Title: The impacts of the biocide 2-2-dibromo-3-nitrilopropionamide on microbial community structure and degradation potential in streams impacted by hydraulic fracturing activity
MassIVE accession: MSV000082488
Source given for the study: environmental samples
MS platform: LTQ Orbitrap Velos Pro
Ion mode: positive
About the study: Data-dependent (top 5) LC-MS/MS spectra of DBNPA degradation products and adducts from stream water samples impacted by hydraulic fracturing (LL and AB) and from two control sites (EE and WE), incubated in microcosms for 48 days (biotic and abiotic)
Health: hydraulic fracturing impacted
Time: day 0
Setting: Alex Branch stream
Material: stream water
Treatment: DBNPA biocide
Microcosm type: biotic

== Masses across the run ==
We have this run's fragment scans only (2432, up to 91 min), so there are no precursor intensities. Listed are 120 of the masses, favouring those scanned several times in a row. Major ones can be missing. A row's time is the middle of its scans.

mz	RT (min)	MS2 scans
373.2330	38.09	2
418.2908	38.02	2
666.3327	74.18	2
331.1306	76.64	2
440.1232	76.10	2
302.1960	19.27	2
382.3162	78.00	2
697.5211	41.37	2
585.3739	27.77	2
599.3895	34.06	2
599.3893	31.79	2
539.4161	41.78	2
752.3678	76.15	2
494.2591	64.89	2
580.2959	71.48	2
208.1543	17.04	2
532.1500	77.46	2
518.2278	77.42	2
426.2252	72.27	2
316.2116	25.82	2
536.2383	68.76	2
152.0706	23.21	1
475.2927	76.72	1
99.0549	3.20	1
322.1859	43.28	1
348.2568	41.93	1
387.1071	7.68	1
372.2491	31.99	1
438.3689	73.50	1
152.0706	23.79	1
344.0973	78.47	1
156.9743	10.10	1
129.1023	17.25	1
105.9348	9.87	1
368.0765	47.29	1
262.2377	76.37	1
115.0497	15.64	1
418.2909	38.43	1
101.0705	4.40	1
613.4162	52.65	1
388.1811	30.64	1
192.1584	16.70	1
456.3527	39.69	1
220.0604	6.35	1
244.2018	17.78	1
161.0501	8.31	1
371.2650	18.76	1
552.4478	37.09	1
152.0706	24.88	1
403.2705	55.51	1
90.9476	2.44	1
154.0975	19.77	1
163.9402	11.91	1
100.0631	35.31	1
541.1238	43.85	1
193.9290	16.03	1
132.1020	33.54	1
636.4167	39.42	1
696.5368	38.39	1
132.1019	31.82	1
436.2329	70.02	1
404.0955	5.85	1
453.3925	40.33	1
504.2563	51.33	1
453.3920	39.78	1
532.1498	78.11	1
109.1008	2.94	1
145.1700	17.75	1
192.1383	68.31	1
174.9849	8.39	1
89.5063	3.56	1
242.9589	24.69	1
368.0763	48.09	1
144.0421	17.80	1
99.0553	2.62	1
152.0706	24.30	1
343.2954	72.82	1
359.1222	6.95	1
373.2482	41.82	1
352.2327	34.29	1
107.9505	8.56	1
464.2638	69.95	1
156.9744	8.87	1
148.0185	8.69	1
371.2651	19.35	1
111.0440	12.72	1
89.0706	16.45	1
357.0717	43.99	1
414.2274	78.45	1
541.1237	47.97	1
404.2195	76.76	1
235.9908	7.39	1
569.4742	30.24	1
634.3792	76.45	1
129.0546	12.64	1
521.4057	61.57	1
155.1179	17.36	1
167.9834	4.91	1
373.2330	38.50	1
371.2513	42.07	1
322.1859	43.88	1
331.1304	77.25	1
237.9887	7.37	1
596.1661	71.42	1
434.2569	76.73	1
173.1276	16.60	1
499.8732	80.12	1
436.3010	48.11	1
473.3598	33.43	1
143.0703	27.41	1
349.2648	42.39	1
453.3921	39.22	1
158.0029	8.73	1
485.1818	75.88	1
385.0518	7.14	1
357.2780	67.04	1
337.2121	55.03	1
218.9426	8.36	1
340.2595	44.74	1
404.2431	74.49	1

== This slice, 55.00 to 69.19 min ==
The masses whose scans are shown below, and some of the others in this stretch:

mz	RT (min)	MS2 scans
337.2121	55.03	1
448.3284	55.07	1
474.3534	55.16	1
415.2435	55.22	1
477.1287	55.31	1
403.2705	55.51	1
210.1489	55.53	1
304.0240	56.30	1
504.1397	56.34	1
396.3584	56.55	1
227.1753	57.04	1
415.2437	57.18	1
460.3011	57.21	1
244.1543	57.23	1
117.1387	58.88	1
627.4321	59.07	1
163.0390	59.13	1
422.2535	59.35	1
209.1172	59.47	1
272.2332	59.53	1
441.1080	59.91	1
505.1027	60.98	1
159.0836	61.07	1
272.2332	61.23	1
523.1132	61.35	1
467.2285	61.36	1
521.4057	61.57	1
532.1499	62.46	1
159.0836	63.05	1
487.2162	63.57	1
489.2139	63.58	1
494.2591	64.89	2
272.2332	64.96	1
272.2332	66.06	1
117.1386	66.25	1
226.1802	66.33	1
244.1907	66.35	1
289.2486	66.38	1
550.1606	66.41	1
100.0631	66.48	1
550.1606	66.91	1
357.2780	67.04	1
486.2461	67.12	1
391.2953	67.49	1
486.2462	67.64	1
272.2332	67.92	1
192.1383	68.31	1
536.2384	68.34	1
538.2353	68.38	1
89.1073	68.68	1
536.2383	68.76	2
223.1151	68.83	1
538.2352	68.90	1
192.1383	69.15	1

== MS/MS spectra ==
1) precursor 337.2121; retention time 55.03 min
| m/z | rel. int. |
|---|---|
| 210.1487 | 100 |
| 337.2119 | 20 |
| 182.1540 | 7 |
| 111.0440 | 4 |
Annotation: Ion C18H29N2O4+, likely [M+H]+ of C18H28N2O4; structure open.
Assigned peaks: 111.0440 C6H7O2+ | 182.1540 C11H20NO+ | 210.1487 C12H20NO2+ | 337.2119 C18H29N2O4+ precursor

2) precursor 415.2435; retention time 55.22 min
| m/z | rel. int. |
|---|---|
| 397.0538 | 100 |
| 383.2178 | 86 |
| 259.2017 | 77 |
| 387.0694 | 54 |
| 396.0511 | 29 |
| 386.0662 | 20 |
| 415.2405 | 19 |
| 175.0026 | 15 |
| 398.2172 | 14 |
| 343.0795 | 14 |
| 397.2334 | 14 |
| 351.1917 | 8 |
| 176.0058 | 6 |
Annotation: Mass differences fit NH3 to 398.2172, H2O to 397.2334, CH4O to 383.2178.

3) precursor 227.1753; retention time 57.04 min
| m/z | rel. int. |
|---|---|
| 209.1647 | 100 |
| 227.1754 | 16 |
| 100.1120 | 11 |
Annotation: Ion C12H23N2O2+, likely [M+H]+ of C12H22N2O2; structure open.
Structure candidates for C12H22N2O2 [M+H]+, most likely first: 1,8-diazacyclotetradecane-2,7-dione, O=C1CCCCC(=O)NCCCCCCN1: 0.23 | something else: 0.77
Assigned peaks: 100.1120 C6H14N+ | 209.1647 C12H21N2O+ (H2O lost) | 227.1754 C12H23N2O2+ precursor

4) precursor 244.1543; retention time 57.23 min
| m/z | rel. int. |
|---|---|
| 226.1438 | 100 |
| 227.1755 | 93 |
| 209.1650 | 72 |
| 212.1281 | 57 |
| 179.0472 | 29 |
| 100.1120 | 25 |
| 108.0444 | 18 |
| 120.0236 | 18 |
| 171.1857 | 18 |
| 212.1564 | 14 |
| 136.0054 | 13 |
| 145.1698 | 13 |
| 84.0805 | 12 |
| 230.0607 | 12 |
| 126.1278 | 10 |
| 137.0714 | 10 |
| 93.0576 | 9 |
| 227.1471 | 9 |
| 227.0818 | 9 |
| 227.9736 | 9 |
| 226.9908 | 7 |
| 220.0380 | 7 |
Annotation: Best ion formula, uncertain: C12H22NO4+. Much of the strong signal is not assigned to this ion.

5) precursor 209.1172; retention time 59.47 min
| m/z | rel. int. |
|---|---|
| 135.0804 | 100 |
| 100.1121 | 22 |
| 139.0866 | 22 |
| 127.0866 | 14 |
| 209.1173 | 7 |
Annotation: Ion C12H17O3+, likely [M+H]+ of C12H16O3; structure open.
Assigned peaks: 135.0804 C9H11O+ (C3H6O2 lost) | 209.1173 C12H17O3+ precursor

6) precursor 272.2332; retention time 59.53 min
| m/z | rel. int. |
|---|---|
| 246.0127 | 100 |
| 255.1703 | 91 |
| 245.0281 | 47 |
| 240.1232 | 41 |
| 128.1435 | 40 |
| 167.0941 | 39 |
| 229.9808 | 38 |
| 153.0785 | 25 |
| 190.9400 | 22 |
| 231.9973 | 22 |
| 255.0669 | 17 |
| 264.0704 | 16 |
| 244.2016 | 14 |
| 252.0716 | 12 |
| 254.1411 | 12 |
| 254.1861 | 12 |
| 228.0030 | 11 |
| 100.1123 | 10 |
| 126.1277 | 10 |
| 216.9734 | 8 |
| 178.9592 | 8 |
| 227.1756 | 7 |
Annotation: Mass differences fit C2H4 to 244.2016. Fragments with one fitting formula: 128.1435 C8H18N+, 126.1277 C8H16N+, 100.1123 C6H14N+.

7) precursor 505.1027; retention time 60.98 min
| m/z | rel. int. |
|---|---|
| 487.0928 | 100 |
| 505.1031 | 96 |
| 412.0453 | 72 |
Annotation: Best ion formula, uncertain: C29H17N2O7+.
Assigned peaks: 487.0928 C29H15N2O6+ (H2O lost) | 505.1031 C29H17N2O7+ precursor

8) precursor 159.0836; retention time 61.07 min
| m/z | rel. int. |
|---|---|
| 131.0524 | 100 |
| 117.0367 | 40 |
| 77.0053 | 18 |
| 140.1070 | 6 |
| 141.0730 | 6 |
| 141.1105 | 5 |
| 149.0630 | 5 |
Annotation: Ion C8H15OS+, likely [M+H]+ of C8H14OS; structure open.
Assigned peaks: 77.0053 C2H5OS+ (C6H10 lost) | 117.0367 C5H9OS+ (C3H6 lost) | 131.0524 C6H11OS+ (C2H4 lost) | 141.0730 C8H13S+ (H2O lost)

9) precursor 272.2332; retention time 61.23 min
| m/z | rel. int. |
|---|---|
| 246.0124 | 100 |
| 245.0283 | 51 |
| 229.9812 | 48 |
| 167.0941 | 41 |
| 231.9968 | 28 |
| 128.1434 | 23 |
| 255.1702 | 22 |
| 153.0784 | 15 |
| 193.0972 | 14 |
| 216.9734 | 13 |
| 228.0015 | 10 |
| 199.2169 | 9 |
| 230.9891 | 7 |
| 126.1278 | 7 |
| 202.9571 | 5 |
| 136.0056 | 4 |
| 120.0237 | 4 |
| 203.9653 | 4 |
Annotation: Fragments with one fitting formula: 128.1434 C8H18N+, 126.1278 C8H16N+.

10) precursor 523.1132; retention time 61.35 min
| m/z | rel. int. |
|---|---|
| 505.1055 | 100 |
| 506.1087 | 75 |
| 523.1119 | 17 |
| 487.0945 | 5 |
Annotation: Mass differences fit H2O to 505.1055. Candidate ion formulas, none certain: C29H19N2O8+, score 0.31; C21H23N4O10S+, score 0.08.

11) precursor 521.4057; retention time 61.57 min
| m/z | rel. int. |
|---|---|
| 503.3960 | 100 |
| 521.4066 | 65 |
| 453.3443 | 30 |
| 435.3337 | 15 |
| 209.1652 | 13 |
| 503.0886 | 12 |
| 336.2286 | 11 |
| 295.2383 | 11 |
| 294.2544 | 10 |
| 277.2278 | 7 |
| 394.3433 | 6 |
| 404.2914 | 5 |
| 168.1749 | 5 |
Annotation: Ion C29H53N4O4+, likely [M+H]+ of C29H52N4O4; structure open.
Assigned peaks: 168.1749 C11H22N+ | 209.1652 C12H21N2O+ | 277.2278 C17H29N2O+ | 294.2544 C17H32N3O+ | 295.2383 C17H31N2O2+ | 336.2286 C18H30N3O3+ | 394.3433 C23H44N3O2+ | 404.2914 C23H38N3O3+ | 435.3337 C24H43N4O3+ (C5H10O lost) | 453.3443 C24H45N4O4+ (C5H8 lost) | 503.3960 C29H51N4O3+ (H2O lost) | 521.4066 C29H53N4O4+ precursor

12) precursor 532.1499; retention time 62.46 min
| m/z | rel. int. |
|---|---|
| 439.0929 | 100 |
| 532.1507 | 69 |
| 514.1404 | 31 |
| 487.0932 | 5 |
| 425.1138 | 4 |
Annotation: Ion C31H22N3O6+, likely [M+H]+ of C31H21N3O6; structure open.
Structure candidates for C31H21N3O6 [M+H]+, most likely first: O=C(O)c1ccccc1C(=O)c1ccc(O)c(N=Nc2c(O)c(C(=O)Nc3ccccc3)cc3ccccc23)c1: 0.28 | something else: 0.72
Assigned peaks: 425.1138 C25H17N2O5+ | 439.0929 C25H15N2O6+ (C6H7N lost) | 487.0932 C29H15N2O6+ (C2H7N lost) | 514.1404 C31H20N3O5+ (H2O lost) | 532.1507 C31H22N3O6+ precursor

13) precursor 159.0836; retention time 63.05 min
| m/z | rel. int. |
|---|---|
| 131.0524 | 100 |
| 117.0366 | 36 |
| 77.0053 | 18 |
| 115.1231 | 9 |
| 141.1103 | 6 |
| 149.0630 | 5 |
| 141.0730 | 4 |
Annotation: Ion C8H15OS+, likely [M+H]+ of C8H14OS; structure open.
Assigned peaks: 77.0053 C2H5OS+ (C6H10 lost) | 117.0366 C5H9OS+ (C3H6 lost) | 131.0524 C6H11OS+ (C2H4 lost) | 141.0730 C8H13S+ (H2O lost)

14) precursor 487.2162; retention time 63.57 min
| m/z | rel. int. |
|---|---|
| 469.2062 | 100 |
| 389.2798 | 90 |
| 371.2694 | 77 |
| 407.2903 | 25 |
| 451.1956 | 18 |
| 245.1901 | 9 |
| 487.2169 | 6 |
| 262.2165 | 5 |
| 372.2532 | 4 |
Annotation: Mass differences fit H2O to 469.2062, 2 H2O to 451.1956.

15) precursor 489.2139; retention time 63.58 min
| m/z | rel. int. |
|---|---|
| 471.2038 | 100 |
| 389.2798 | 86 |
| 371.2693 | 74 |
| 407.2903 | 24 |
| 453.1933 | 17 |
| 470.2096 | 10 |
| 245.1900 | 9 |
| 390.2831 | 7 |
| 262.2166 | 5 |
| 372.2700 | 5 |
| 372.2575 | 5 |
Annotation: Mass differences fit H2O to 471.2038, 2 H2O to 453.1933.

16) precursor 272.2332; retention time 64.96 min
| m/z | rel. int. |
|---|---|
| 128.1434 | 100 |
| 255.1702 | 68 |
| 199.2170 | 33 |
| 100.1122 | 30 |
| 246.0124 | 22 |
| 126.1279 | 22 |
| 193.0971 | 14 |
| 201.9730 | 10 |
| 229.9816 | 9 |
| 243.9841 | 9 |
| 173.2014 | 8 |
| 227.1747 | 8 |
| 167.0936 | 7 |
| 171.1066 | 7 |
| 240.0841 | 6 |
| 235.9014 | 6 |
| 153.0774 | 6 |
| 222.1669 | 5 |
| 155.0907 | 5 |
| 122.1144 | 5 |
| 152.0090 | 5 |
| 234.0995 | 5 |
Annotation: Fragments with one fitting formula: 173.2014 C10H25N2+, 128.1434 C8H18N+, 126.1279 C8H16N+, 100.1122 C6H14N+.

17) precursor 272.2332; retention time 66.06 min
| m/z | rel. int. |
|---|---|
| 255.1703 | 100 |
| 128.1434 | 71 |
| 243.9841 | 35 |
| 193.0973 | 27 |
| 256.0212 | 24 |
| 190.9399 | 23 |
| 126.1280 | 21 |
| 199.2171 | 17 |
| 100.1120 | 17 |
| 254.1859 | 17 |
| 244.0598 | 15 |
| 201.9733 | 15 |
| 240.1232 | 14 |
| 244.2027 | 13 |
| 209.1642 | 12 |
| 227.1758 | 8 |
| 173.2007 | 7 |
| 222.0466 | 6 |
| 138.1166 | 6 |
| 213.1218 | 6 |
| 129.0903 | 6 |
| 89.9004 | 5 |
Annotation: Mass differences fit C2H4 to 244.2027. Fragments with one fitting formula: 173.2007 C10H25N2+, 128.1434 C8H18N+, 126.1280 C8H16N+, 100.1120 C6H14N+.

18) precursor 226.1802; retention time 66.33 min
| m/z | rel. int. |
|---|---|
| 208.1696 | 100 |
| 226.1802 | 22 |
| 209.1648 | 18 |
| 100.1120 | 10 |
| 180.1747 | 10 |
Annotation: Ion formula C13H24NO2+; adduct and structure open.
Assigned peaks: 100.1120 C6H14N+ | 180.1747 C12H22N+ (CH2O2 lost) | 208.1696 C13H22NO+ (H2O lost) | 226.1802 C13H24NO2+ precursor

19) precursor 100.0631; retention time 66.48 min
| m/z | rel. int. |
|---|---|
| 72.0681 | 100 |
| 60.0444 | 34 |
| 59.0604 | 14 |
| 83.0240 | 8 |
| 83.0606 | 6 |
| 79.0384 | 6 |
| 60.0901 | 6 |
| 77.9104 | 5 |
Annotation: Mass differences fit CO to 72.0681. Fragments with one fitting formula: 83.0606 C4H7N2+, 60.0444 C2H6NO+, 59.0604 C2H7N2+.

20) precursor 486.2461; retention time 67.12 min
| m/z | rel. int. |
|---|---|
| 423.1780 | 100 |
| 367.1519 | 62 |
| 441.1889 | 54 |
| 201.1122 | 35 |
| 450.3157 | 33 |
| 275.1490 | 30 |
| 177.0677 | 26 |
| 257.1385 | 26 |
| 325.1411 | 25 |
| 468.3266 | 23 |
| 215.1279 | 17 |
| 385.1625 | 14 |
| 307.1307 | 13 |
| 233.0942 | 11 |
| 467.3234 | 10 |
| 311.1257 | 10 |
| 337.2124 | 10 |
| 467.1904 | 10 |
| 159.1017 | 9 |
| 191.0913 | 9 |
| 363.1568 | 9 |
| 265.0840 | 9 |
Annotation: Mass differences fit C2H7N to 441.1889. Candidate ion formulas, none certain: C20H41NO10P+, score 0.14.

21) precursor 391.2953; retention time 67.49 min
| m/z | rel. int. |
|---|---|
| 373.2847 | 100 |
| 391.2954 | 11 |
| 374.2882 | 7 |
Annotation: Level 4: C23H38N2O3 | [M+H]+.
Assigned peaks: 373.2847 C23H37N2O2+ (H2O lost) | 391.2954 C23H39N2O3+ precursor

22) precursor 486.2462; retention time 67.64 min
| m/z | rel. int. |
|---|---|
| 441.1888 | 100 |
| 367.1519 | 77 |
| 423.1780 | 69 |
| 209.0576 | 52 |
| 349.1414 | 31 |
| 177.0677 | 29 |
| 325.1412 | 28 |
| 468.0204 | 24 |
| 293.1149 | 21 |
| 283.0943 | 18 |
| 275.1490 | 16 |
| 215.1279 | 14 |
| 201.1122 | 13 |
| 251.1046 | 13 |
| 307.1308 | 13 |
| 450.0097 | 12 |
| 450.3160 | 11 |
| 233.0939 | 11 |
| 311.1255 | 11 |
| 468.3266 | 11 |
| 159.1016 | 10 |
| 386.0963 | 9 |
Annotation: Mass differences fit C2H7N to 441.1888. Candidate ion formulas, none certain: C25H37NNaO7+, score 0.09.

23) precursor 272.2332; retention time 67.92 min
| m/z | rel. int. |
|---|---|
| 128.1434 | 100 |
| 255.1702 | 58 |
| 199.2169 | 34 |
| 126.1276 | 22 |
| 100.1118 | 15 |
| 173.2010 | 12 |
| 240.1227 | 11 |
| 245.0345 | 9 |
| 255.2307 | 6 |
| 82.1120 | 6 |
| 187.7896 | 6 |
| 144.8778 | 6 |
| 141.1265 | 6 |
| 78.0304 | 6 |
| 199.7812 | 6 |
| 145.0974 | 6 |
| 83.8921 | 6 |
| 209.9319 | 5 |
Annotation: Fragments with one fitting formula: 173.2010 C10H25N2+, 128.1434 C8H18N+, 126.1276 C8H16N+, 100.1118 C6H14N+.

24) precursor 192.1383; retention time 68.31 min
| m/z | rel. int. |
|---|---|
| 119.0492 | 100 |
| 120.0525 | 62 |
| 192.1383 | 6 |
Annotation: Ion formula C12H18NO+; adduct and structure open.
Assigned peaks: 119.0492 C8H7O+ (C4H11N lost) | 192.1383 C12H18NO+ precursor

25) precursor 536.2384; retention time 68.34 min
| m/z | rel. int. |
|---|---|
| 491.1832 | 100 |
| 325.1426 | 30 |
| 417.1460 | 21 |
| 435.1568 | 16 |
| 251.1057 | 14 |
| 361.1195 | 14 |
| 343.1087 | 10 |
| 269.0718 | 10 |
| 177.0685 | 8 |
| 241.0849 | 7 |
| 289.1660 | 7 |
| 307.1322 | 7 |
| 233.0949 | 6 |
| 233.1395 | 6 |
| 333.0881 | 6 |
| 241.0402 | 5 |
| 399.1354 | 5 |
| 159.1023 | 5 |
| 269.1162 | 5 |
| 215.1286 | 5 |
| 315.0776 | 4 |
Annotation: Mass differences fit C2H7N to 491.1832. Fragments with one fitting formula: 159.1023 C8H15O3+. Candidate ion formulas, none certain: C25H40NNaO8P+, score 0.32.

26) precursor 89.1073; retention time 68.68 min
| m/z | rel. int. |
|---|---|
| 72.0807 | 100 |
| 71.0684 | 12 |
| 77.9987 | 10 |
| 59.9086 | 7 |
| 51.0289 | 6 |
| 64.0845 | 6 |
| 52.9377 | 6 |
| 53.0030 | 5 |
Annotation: Mass differences fit NH3 to 72.0807. Fragments with one fitting formula: 72.0807 C4H10N+. Candidate ion formulas, none certain: C4H13N2+, score 0.54. If right, neutral C4H12N2, [M+H]+.

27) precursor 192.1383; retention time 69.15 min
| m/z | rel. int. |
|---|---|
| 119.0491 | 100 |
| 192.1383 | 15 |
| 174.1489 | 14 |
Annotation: Ion formula C12H18NO+; adduct and structure open. Likely class: Benzene and substituted derivatives.
Assigned peaks: 119.0491 C8H7O+ (C4H11N lost) | 192.1383 C12H18NO+ precursor

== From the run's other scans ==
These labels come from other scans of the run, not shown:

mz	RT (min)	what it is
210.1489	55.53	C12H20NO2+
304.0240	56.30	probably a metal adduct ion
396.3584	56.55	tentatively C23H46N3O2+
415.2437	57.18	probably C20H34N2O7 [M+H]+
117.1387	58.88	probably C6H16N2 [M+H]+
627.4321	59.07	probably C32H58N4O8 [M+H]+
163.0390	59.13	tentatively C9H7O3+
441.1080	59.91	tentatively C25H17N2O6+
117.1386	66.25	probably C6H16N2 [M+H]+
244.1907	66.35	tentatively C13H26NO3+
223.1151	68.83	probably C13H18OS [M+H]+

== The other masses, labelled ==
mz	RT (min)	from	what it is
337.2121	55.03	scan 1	probably C18H28N2O4 [M+H]+
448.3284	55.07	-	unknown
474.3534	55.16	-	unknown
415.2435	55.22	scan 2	unknown
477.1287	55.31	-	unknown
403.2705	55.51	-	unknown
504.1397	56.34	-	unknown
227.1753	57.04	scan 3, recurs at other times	probably C12H22N2O2 [M+H]+ (perhaps background, or a peak's tail)
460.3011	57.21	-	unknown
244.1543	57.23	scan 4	tentatively C12H22NO4+ (the spectrum may be mixed)
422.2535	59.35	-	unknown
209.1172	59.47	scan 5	probably C12H16O3 [M+H]+
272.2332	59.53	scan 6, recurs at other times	unknown (perhaps background, or a peak's tail)
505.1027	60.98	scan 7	tentatively C29H17N2O7+
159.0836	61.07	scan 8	probably C8H14OS [M+H]+
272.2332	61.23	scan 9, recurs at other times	unknown (perhaps background, or a peak's tail)
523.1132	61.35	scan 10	unknown
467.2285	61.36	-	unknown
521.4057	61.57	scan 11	probably C29H52N4O4 [M+H]+
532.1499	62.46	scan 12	probably C31H21N3O6 [M+H]+
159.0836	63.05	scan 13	probably C8H14OS [M+H]+
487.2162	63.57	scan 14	unknown
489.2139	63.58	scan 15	unknown
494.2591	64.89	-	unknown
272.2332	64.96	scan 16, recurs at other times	unknown (perhaps background, or a peak's tail)
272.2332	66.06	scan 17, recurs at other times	unknown (perhaps background, or a peak's tail)
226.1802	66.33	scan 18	C13H24NO2+
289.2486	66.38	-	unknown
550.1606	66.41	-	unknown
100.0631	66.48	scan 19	unknown
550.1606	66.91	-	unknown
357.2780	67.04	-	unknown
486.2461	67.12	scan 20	unknown
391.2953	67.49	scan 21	probably C23H38N2O3 [M+H]+
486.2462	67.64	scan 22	unknown
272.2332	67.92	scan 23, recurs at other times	unknown (perhaps background, or a peak's tail)
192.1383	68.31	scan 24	C12H18NO+
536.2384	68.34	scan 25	unknown
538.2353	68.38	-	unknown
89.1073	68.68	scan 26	unknown
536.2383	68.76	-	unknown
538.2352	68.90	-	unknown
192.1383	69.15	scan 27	C12H18NO+